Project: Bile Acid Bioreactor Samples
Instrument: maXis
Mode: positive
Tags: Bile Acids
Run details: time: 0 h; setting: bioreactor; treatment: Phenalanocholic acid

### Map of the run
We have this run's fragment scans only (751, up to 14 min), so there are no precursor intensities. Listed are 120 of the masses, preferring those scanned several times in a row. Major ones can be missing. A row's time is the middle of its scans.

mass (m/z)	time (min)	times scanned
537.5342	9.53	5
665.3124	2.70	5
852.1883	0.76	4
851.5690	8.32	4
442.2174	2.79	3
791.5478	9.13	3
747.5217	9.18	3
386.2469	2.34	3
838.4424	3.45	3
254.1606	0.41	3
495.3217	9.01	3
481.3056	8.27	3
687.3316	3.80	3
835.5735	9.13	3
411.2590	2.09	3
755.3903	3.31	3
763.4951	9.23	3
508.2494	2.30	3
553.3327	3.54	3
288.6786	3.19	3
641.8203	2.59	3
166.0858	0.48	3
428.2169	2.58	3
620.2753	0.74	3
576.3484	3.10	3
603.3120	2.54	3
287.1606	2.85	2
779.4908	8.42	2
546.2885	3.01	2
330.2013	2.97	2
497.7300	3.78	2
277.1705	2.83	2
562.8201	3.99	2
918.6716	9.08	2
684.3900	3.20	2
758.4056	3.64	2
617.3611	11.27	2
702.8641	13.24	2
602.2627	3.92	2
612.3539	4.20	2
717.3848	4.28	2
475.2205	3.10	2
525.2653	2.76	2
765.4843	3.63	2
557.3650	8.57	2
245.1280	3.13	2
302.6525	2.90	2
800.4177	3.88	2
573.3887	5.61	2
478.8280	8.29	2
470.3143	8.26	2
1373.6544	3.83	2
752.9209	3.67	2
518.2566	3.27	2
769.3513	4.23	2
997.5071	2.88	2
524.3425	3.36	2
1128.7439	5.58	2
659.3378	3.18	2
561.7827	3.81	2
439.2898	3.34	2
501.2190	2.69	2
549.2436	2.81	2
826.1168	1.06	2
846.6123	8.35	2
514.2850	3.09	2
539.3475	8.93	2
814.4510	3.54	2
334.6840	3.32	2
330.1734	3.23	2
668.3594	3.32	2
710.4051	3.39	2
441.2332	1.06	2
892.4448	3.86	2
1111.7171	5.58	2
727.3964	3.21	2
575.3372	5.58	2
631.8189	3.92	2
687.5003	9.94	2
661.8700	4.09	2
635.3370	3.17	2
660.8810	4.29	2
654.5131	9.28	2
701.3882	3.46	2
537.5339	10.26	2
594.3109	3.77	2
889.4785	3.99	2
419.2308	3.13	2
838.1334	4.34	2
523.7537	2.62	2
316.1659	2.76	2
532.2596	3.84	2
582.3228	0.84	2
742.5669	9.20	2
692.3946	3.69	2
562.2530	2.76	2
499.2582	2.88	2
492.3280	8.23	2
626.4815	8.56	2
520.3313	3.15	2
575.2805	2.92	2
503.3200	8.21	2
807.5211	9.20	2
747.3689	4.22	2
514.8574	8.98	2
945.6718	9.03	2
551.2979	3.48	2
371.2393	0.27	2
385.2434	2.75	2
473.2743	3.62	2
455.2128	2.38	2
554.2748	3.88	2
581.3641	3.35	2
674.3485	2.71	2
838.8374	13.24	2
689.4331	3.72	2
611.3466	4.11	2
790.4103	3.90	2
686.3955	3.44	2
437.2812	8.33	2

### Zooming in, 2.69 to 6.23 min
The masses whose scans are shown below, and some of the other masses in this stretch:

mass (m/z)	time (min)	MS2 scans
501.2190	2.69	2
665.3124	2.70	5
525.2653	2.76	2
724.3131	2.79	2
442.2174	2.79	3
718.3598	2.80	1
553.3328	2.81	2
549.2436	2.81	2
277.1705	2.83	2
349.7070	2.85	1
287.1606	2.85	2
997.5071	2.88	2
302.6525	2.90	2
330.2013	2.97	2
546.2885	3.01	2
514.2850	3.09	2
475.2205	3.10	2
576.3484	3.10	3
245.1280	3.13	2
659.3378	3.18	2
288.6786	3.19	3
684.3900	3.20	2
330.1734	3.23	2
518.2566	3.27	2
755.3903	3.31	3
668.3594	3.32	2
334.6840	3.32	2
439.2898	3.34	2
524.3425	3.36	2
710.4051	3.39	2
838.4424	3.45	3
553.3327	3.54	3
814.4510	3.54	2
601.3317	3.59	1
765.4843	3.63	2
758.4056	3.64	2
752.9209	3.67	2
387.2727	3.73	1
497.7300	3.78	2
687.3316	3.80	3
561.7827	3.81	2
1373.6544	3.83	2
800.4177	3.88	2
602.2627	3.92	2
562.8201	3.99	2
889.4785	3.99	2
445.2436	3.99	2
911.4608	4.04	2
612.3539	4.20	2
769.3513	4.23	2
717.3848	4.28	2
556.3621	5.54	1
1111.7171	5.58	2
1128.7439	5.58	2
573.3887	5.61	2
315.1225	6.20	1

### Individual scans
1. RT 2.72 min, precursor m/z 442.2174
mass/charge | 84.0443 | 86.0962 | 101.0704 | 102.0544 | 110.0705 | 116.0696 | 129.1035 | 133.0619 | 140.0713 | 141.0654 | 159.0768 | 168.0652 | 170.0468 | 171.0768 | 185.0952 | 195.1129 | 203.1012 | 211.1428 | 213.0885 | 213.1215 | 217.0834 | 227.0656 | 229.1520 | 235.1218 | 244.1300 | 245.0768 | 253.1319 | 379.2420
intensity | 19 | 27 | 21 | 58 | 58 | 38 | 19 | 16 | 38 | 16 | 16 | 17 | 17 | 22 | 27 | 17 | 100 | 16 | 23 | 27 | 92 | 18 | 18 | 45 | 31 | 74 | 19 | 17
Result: By mass alone: 129.1035 C6H13N2O+, 116.0696 C5H10NO2+, 102.0544 C4H8NO2+, 101.0704 C4H9N2O+, 86.0962 C5H12N+. Commonly read as 86.0962 (leucine or isoleucine immonium), though other structures fit. No confident formula. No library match.

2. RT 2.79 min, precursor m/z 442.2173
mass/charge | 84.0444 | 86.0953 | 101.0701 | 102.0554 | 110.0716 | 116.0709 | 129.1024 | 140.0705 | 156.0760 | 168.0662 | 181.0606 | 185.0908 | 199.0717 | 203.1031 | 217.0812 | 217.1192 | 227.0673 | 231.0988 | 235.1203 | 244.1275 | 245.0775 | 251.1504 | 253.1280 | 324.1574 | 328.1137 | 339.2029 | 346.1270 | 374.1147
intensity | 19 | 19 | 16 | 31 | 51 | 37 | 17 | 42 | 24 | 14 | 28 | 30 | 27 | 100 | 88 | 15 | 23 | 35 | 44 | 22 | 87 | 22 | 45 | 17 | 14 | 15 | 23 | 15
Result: By mass alone: 116.0709 C5H10NO2+, 102.0554 C4H8NO2+, 101.0701 C4H9N2O+, 86.0953 C5H12N+. Commonly read as 86.0953 (leucine or isoleucine immonium), though other structures fit. Tentative formulas, best first: C24H32N3O3S+ 0.17; C20H32N3O8+ 0.09. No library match.

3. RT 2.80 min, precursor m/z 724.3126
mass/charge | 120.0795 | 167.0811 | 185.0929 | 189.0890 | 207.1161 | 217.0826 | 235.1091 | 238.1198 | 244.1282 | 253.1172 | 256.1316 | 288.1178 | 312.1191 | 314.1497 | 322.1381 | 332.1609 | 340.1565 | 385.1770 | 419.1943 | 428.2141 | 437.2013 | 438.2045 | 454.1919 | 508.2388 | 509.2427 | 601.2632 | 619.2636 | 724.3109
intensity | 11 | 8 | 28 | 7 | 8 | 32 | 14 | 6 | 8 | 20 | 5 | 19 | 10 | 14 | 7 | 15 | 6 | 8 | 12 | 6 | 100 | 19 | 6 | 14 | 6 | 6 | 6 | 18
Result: C31H46N7O13+; most likely C31H45N7O13 as [M+H]+. No structure assigned.
Assigned peaks: m/z 724.3109 C31H46N7O13+ (precursor); m/z 207.1161 C16H15+; m/z 185.0929 C8H13N2O3+; m/z 167.0811 C8H11N2O2+; m/z 120.0795 C8H10N+
Possible structures for C31H45N7O13 [M+H]+ (probability): 0.16 CC(NC(=O)C(CCC(=O)O)NC(=O)C(N)CO)C(=O)N1CCCC1C(=O)NC(CO)C(=O)NC(Cc1ccccc1)C(=O)NC(CO)C(=O)O (in silico); 0.04 CC(NC(=O)C(CO)NC(=O)C(N)CCC(=O)O)C(=O)N1CCCC1C(=O)NC(CO)C(=O)NC(Cc1ccccc1)C(=O)NC(CO)C(=O)O (in silico); 0.80 none of these

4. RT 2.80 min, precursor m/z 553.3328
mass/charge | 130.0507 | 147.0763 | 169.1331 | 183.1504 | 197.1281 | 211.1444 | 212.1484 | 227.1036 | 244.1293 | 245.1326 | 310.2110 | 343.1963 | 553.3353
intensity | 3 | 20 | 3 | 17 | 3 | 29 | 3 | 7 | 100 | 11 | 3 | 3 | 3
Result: [M+H]+ of C26H44N6O7; a weak lead is CC(C)CC(N)C(=O)N1CCCC1C(=O)NC(C(=O)N1CCCC1C(=O)NC(CCC(N)=O)C(=O)O)C(C)C or something close to it.
Assigned peaks: m/z 553.3353 C26H45N6O7+ (precursor); m/z 244.1293 C10H18N3O4+; m/z 211.1444 C11H19N2O2+; m/z 183.1504 C10H19N2O+; m/z 147.0763 C5H11N2O3+

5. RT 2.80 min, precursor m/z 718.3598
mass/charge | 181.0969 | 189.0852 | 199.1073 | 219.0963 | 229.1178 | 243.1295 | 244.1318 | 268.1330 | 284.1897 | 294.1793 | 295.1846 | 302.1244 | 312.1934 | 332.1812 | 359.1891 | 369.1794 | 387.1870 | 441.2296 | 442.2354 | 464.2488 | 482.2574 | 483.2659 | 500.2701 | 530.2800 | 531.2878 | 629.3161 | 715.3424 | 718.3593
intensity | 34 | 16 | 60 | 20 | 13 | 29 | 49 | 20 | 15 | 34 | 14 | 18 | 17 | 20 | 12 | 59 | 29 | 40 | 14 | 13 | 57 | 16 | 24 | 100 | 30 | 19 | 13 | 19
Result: C30H52N7O13+; most likely C30H51N7O13 as [M+H]+. No structure assigned. A better scan would help confirm this.
Assigned peaks: m/z 718.3593 C30H52N7O13+ (precursor); m/z 629.3161 C27H45N6O11+; m/z 284.1897 C9H26N5O5+; m/z 243.1295 C6H19N4O6+; m/z 199.1073 C9H15N2O3+; m/z 181.0969 C9H13N2O2+

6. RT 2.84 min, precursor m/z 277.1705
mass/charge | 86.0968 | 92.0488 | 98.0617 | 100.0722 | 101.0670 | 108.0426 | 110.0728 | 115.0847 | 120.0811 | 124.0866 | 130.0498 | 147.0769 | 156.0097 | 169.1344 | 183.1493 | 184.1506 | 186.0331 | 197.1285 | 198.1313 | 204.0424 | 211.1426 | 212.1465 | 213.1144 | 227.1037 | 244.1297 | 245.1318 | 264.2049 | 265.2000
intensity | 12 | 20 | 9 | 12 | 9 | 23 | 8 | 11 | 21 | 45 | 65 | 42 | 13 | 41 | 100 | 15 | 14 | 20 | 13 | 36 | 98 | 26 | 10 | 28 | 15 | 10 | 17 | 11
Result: By mass alone: 115.0847 C5H11N2O+, 98.0617 C5H8NO+, 86.0968 C5H12N+. No confident formula. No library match.

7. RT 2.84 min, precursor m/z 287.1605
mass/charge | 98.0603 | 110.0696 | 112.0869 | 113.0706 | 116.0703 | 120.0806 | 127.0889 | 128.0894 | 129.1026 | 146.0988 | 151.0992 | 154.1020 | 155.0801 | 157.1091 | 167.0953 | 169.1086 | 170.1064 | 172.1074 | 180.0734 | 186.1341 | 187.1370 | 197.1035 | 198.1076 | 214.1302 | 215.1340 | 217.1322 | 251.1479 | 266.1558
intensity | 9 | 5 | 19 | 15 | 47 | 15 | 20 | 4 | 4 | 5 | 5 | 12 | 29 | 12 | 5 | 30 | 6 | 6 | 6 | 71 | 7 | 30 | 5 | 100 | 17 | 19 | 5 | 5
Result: By mass alone: 116.0703 C5H10NO2+. Tentative formulas, best first: C13H23N2O5+ 0.23. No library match.

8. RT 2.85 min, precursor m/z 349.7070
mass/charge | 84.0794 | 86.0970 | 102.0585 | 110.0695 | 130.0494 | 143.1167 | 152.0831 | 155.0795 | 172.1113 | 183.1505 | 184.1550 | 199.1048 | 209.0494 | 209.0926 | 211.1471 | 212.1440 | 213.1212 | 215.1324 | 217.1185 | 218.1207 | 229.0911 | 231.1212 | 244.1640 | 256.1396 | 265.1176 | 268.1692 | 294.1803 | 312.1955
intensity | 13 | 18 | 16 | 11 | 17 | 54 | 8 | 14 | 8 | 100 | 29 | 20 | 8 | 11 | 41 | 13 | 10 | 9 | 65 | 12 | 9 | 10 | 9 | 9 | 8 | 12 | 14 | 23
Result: By mass alone: 86.0970 C5H12N+, 84.0794 C5H10N+. Commonly read as 86.0970 (leucine or isoleucine immonium), though other structures fit. No confident formula. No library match.

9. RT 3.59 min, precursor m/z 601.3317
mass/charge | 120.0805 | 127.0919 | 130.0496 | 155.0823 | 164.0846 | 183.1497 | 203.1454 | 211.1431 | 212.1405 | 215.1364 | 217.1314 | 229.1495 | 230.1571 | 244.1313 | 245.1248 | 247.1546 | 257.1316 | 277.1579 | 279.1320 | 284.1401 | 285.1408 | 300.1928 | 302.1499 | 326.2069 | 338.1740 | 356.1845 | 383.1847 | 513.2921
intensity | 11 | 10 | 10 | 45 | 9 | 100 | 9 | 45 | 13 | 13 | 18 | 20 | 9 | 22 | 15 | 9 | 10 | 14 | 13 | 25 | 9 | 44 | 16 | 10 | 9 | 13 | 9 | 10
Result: C30H45N6O7+; most likely C30H44N6O7 as [M+H]+. No structure assigned. Class: Polypeptides. A better scan would help confirm this.
Assigned peaks: m/z 245.1248 C9H17N4O4+; m/z 211.1431 C11H19N2O2+; m/z 183.1497 C10H19N2O+; m/z 155.0823 C7H11N2O2+; m/z 130.0496 C5H8NO3+; m/z 120.0805 C8H10N+

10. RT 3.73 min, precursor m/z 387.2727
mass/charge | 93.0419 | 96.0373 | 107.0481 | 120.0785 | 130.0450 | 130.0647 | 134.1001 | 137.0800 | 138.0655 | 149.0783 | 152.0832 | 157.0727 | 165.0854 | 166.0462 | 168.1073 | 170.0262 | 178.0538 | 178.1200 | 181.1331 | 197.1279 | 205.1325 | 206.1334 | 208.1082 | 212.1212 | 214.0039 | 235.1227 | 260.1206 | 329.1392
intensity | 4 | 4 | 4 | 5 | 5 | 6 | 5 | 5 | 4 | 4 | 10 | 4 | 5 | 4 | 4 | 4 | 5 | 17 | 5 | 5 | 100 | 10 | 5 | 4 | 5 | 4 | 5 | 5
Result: Ion formula C20H36N4NaO2+; adduct and structure open. A better scan would help confirm this.
Assigned peaks: m/z 181.1331 C10H17N2O+; m/z 178.1200 C9H17NNaO+; m/z 130.0647 C9H8N+; m/z 120.0785 C6H11NNa+

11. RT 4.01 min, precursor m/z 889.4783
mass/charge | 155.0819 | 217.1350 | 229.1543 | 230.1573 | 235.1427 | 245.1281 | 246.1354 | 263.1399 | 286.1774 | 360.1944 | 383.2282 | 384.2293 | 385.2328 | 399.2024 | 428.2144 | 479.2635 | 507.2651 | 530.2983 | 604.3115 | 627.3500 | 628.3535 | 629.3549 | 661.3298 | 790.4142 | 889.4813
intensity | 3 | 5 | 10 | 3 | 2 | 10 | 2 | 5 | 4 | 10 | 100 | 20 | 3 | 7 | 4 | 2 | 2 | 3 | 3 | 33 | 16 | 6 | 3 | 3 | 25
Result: [M+H]+ of C46H64N8O10; a weak lead is CCC(C)C(NC(=O)C1CCCN1C(=O)CNC(=O)C1CCCN1C(=O)C(Cc1ccccc1)NC(=O)C1CCCN1C(=O)C(Cc1ccc(O)cc1)NC(=O)C(N)C(C)C)C(=O)O or something close to it. Class: Carboxylic acids and derivatives.
Assigned peaks: m/z 889.4813 C46H65N8O10+ (precursor); m/z 229.1543 C11H21N2O3+; m/z 217.1350 C13H17N2O+
Possible structures for C46H64N8O10 [M+H]+ (probability): 0.38 CCC(C)C(NC(=O)C1CCCN1C(=O)CNC(=O)C1CCCN1C(=O)C(Cc1ccccc1)NC(=O)C1CCCN1C(=O)C(Cc1ccc(O)cc1)NC(=O)C(N)C(C)C)C(=O)O; 0.62 none of these

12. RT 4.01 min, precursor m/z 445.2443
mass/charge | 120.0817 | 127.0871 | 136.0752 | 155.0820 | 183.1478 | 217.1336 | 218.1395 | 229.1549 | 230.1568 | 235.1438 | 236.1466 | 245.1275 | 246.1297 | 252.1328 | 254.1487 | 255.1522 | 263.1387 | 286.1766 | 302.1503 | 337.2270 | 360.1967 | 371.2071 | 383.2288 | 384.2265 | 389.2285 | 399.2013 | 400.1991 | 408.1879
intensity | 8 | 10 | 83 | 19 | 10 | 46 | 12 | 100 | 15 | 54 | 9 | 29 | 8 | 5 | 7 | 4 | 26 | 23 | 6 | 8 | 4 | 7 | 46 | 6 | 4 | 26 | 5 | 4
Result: Mass differences fit C2H6O to 399.2013. Tentative formulas, best first: C23H33N4O5+ 0.11. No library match.

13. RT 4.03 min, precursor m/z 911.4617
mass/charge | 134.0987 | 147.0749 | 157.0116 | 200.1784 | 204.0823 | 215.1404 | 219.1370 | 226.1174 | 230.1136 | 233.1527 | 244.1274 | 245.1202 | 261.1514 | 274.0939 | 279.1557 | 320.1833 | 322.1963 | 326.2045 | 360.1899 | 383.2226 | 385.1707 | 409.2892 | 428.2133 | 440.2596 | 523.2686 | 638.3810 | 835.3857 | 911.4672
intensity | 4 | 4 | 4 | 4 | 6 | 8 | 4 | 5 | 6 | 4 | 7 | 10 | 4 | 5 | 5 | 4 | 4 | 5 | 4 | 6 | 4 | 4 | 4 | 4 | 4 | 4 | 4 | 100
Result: Comes out with scan 11, and together they fit one molecule, C46H64N8O10, as [M+H]+ there and [M+Na]+ here. [M+Na]+ of C46H64N8O10; a weak lead is CCC(C)C(NC(=O)C1CCCN1C(=O)CNC(=O)C1CCCN1C(=O)C(Cc1ccccc1)NC(=O)C1CCCN1C(=O)C(Cc1ccc(O)cc1)NC(=O)C(N)C(C)C)C(=O)O or something close to it. Class: Carboxylic acids and derivatives. Another ion of the same compound would help confirm this.

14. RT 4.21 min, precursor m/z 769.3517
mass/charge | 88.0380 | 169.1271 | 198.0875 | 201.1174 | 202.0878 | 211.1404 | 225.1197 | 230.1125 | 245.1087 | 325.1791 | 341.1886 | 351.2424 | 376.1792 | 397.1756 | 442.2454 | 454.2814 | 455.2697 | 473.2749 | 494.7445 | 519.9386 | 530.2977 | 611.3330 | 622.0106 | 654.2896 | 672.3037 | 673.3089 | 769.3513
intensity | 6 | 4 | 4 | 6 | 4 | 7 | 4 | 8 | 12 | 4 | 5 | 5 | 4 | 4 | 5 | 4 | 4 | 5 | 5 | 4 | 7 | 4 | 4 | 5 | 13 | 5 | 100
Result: C39H50N6NaO9+; most likely C39H50N6O9 as [M+Na]+. No structure assigned. Class: Polypeptides. Another ion of the same compound would help confirm this.
Assigned peaks: m/z 769.3513 C39H50N6NaO9+ (precursor); m/z 202.0878 C12H12NO2+; m/z 88.0380 C3H6NO2+

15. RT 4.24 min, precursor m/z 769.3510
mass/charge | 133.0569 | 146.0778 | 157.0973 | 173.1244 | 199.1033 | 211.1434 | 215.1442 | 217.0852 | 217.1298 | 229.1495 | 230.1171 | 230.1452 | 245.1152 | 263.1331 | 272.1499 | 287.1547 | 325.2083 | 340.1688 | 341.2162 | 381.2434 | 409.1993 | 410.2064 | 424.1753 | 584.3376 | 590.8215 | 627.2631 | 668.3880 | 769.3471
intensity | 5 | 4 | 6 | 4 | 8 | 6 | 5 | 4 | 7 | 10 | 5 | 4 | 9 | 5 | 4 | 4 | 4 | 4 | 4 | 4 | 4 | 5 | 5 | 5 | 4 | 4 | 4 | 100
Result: C39H50N6NaO9+; most likely C39H50N6O9 as [M+Na]+. No structure assigned. Class: Polypeptides. Another ion of the same compound would help confirm this.
Assigned peaks: m/z 769.3471 C39H50N6NaO9+ (precursor); m/z 230.1452 C8H21N3NaO3+; m/z 229.1495 C9H22N2NaO3+; m/z 215.1442 C15H19O+

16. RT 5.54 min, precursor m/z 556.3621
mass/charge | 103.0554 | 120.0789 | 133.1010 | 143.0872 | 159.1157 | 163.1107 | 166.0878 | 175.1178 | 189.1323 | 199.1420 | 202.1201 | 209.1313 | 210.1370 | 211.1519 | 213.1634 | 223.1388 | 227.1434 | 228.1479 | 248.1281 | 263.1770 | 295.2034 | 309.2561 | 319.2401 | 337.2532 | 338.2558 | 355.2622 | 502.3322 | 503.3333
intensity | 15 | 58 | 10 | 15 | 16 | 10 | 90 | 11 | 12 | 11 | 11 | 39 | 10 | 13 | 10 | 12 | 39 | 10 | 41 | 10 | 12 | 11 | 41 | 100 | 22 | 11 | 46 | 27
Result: [M+H]+ of C33H49NO6: Phe-CA, CC(CCC(=O)NC(Cc1ccccc1)C(=O)O)C1CCC2C3C(O)CC4CC(O)CCC4(C)C3CC(O)C12C, or an isomer much like it. Class: Steroids and steroid derivatives.
Assigned peaks: m/z 503.3333 C30H47O6+; m/z 502.3322 C33H44NO3+; m/z 355.2622 C24H35O2+; m/z 337.2532 C24H33O+; m/z 319.2401 C24H31+; m/z 309.2561 C23H33+; m/z 295.2034 C21H27O+; m/z 263.1770 C20H23+; m/z 248.1281 C14H18NO3+; m/z 227.1434 C16H19O+; m/z 213.1634 C16H21+; m/z 209.1313 C16H17+; m/z 163.1107 C11H15O+; m/z 159.1157 C12H15+; m/z 133.1010 C10H13+; m/z 120.0789 C8H10N+; m/z 103.0554 C8H7+
Possible structures for C33H49NO6 [M+H]+ (probability): 0.10 Phe-CA, CC(CCC(=O)NC(Cc1ccccc1)C(=O)O)C1CCC2C3C(O)CC4CC(O)CCC4(C)C3CC(O)C12C; 0.03 Phe-gMCA, CC(CCC(=O)NC(Cc1ccccc1)C(=O)O)C1CCC2C3C(O)C(O)C4CC(O)CCC4(C)C3CCC12C (in silico); 0.87 none of these

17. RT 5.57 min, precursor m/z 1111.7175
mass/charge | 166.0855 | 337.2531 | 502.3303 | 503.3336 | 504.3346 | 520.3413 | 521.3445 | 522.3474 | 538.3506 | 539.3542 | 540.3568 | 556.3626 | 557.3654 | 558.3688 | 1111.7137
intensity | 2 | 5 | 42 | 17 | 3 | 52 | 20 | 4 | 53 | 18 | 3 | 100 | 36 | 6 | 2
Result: Comes out with scan 16, and together they fit one molecule, C33H49NO6, as [M+H]+ there and [2M+H]+ here. The ion is then C66H99N2O12+.

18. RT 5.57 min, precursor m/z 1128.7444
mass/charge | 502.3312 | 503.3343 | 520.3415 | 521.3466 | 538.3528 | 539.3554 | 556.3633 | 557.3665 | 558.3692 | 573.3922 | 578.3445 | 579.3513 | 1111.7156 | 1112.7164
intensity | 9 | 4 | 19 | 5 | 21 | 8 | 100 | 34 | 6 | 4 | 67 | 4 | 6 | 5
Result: Comes out with scan 16, and together they fit one molecule, C33H49NO6, as [M+H]+ there and [2M+NH4]+ here. The ion is then C66H102N3O12+.

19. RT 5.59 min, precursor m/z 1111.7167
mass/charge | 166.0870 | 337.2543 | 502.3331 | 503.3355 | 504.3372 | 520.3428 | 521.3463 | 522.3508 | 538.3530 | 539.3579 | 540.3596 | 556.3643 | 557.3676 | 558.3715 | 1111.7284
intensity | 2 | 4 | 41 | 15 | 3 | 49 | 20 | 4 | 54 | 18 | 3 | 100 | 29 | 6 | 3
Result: Appears at about the same time as scan 16, and together they fit one molecule, C33H49NO6, as [M+H]+ there and [2M+H]+ here. So this ion is probably C66H99N2O12+.

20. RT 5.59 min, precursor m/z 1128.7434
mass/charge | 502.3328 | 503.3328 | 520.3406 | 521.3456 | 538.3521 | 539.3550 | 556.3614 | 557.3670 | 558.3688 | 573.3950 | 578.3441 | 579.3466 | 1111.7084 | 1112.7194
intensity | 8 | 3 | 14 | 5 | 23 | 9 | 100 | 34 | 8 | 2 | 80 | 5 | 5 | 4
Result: Appears at about the same time as scan 16, and together they fit one molecule, C33H49NO6, as [M+H]+ there and [2M+NH4]+ here. So this ion is probably C66H102N3O12+.

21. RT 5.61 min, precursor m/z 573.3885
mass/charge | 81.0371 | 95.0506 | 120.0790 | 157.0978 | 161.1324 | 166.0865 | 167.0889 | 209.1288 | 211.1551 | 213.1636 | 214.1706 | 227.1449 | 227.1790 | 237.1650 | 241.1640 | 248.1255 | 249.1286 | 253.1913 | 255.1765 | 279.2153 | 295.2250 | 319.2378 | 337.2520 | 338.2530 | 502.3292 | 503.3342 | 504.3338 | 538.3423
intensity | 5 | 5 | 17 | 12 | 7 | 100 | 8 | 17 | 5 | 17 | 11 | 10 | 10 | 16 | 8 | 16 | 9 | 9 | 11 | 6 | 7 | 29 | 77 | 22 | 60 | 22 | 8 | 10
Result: Appears at about the same time as scan 16, and together they fit one molecule, C33H49NO6, as [M+H]+ there and [M+NH4]+ here. Tentatively Phe-CA, CC(CCC(=O)NC(Cc1ccccc1)C(=O)O)C1CCC2C3C(O)CC4CC(O)CCC4(C)C3CC(O)C12C (C33H49NO6, [M+NH4]+). Class: Steroids and steroid derivatives.
Assigned peaks: m/z 502.3292 C33H44NO3+; m/z 337.2520 C24H33O+; m/z 279.2153 C14H31O5+; m/z 255.1765 C18H23O+; m/z 253.1913 C14H25N2O2+; m/z 249.1286 C18H17O+; m/z 248.1255 C14H18NO3+; m/z 237.1650 C18H21+; m/z 227.1790 C17H23+; m/z 227.1449 C16H19O+; m/z 213.1636 C16H21+; m/z 209.1288 C11H17N2O2+; m/z 166.0865 C9H12NO2+; m/z 161.1324 C12H17+; m/z 157.0978 C7H13N2O2+; m/z 120.0790 C8H10N+; m/z 95.0506 C6H7O+
Possible structures for C33H49NO6 [M+NH4]+ (probability): 0.54 Phe-CA, CC(CCC(=O)NC(Cc1ccccc1)C(=O)O)C1CCC2C3C(O)CC4CC(O)CCC4(C)C3CC(O)C12C; 0.46 none of these

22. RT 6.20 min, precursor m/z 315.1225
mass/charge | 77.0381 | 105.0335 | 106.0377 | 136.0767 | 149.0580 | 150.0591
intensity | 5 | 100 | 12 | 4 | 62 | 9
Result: Likely Diethylene glycol dibenzoate, O=C(OCCOCCOC(=O)c1ccccc1)c1ccccc1 (C18H18O5, [M+H]+).
Assigned peaks: m/z 149.0580 C9H9O2+; m/z 105.0335 C7H5O+ benzoyl; m/z 77.0381 C6H5+ phenyl
Possible structures for C18H18O5 [M+H]+ (probability): 0.81 Diethylene glycol dibenzoate, O=C(OCCOCCOC(=O)c1ccccc1)c1ccccc1; 0.19 none of these

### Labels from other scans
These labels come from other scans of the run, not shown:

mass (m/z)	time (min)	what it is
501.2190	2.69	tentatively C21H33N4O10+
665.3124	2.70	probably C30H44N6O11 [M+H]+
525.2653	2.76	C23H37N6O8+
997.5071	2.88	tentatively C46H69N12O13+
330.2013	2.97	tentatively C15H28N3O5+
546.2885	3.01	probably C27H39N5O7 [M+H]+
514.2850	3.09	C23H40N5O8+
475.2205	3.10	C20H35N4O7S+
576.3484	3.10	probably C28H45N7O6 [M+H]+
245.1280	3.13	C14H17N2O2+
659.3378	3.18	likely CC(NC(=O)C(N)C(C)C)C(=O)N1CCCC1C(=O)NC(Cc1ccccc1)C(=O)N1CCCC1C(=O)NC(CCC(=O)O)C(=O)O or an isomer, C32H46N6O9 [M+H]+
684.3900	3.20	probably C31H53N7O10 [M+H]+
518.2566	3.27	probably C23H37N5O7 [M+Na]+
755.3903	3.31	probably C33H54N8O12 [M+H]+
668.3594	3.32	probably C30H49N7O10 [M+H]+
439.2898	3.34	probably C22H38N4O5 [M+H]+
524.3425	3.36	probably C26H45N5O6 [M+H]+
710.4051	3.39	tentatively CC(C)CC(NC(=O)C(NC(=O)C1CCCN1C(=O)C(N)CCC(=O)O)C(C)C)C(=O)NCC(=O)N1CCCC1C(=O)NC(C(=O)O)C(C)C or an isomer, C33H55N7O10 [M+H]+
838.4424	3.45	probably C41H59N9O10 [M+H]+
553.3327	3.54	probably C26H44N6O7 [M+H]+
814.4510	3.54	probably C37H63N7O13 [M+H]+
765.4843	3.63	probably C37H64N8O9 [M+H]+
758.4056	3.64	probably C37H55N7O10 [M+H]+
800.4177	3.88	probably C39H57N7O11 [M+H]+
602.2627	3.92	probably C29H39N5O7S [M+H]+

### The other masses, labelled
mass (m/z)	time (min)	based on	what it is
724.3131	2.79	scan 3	probably C31H45N7O13 [M+H]+
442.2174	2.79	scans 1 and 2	no label
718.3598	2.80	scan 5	probably C30H51N7O13 [M+H]+
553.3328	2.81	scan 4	tentatively CC(C)CC(N)C(=O)N1CCCC1C(=O)NC(C(=O)N1CCCC1C(=O)NC(CCC(N)=O)C(=O)O)C(C)C or an isomer, C26H44N6O7 [M+H]+
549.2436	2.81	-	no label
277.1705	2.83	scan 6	no label
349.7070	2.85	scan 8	no label
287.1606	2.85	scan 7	no label
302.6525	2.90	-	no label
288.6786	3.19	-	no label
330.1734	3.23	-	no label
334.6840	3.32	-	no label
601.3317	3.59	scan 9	probably C30H44N6O7 [M+H]+
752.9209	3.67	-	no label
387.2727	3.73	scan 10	probably C20H36N4NaO2+
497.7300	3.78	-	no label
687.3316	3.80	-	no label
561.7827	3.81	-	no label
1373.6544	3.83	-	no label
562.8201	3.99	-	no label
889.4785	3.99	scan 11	tentatively CCC(C)C(NC(=O)C1CCCN1C(=O)CNC(=O)C1CCCN1C(=O)C(Cc1ccccc1)NC(=O)C1CCCN1C(=O)C(Cc1ccc(O)cc1)NC(=O)C(N)C(C)C)C(=O)O or an isomer, C46H64N8O10 [M+H]+
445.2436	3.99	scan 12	no label
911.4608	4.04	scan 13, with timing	probably [M+Na]+ of the molecule that gives 889.4785 (C46H64N8O10)
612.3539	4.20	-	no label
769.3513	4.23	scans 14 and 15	probably C39H50N6O9 [M+Na]+
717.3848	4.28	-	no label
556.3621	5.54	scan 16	Phe-CA or an isomer, C33H49NO6 [M+H]+
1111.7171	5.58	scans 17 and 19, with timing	probably [2M+H]+ of the molecule that gives 556.3621 (Phe-CA or an isomer)
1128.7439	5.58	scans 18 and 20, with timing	probably [2M+NH4]+ of the molecule that gives 556.3621 (Phe-CA or an isomer)
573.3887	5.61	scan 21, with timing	probably [M+NH4]+ of the molecule that gives 556.3621 (Phe-CA or an isomer)
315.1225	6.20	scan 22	likely Diethylene glycol dibenzoate, C18H18O5 [M+H]+, usually a lab contaminant

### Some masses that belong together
- At 3.99 min, 2 masses probably come from one molecule, tentatively CCC(C)C(NC(=O)C1CCCN1C(=O)CNC(=O)C1CCCN1C(=O)C(Cc1ccccc1)NC(=O)C1CCCN1C(=O)C(Cc1ccc(O)cc1)NC(=O)C(N)C(C)C)C(=O)O or an isomer (C46H64N8O10): 889.4785 [M+H]+ and 911.4608 [M+Na]+.
- At 5.54 min, 4 masses probably come from one molecule, Phe-CA or an isomer (C33H49NO6): 556.3621 [M+H]+, 573.3887 [M+NH4]+, 1111.7171 [2M+H]+ and 1128.7439 [2M+NH4]+.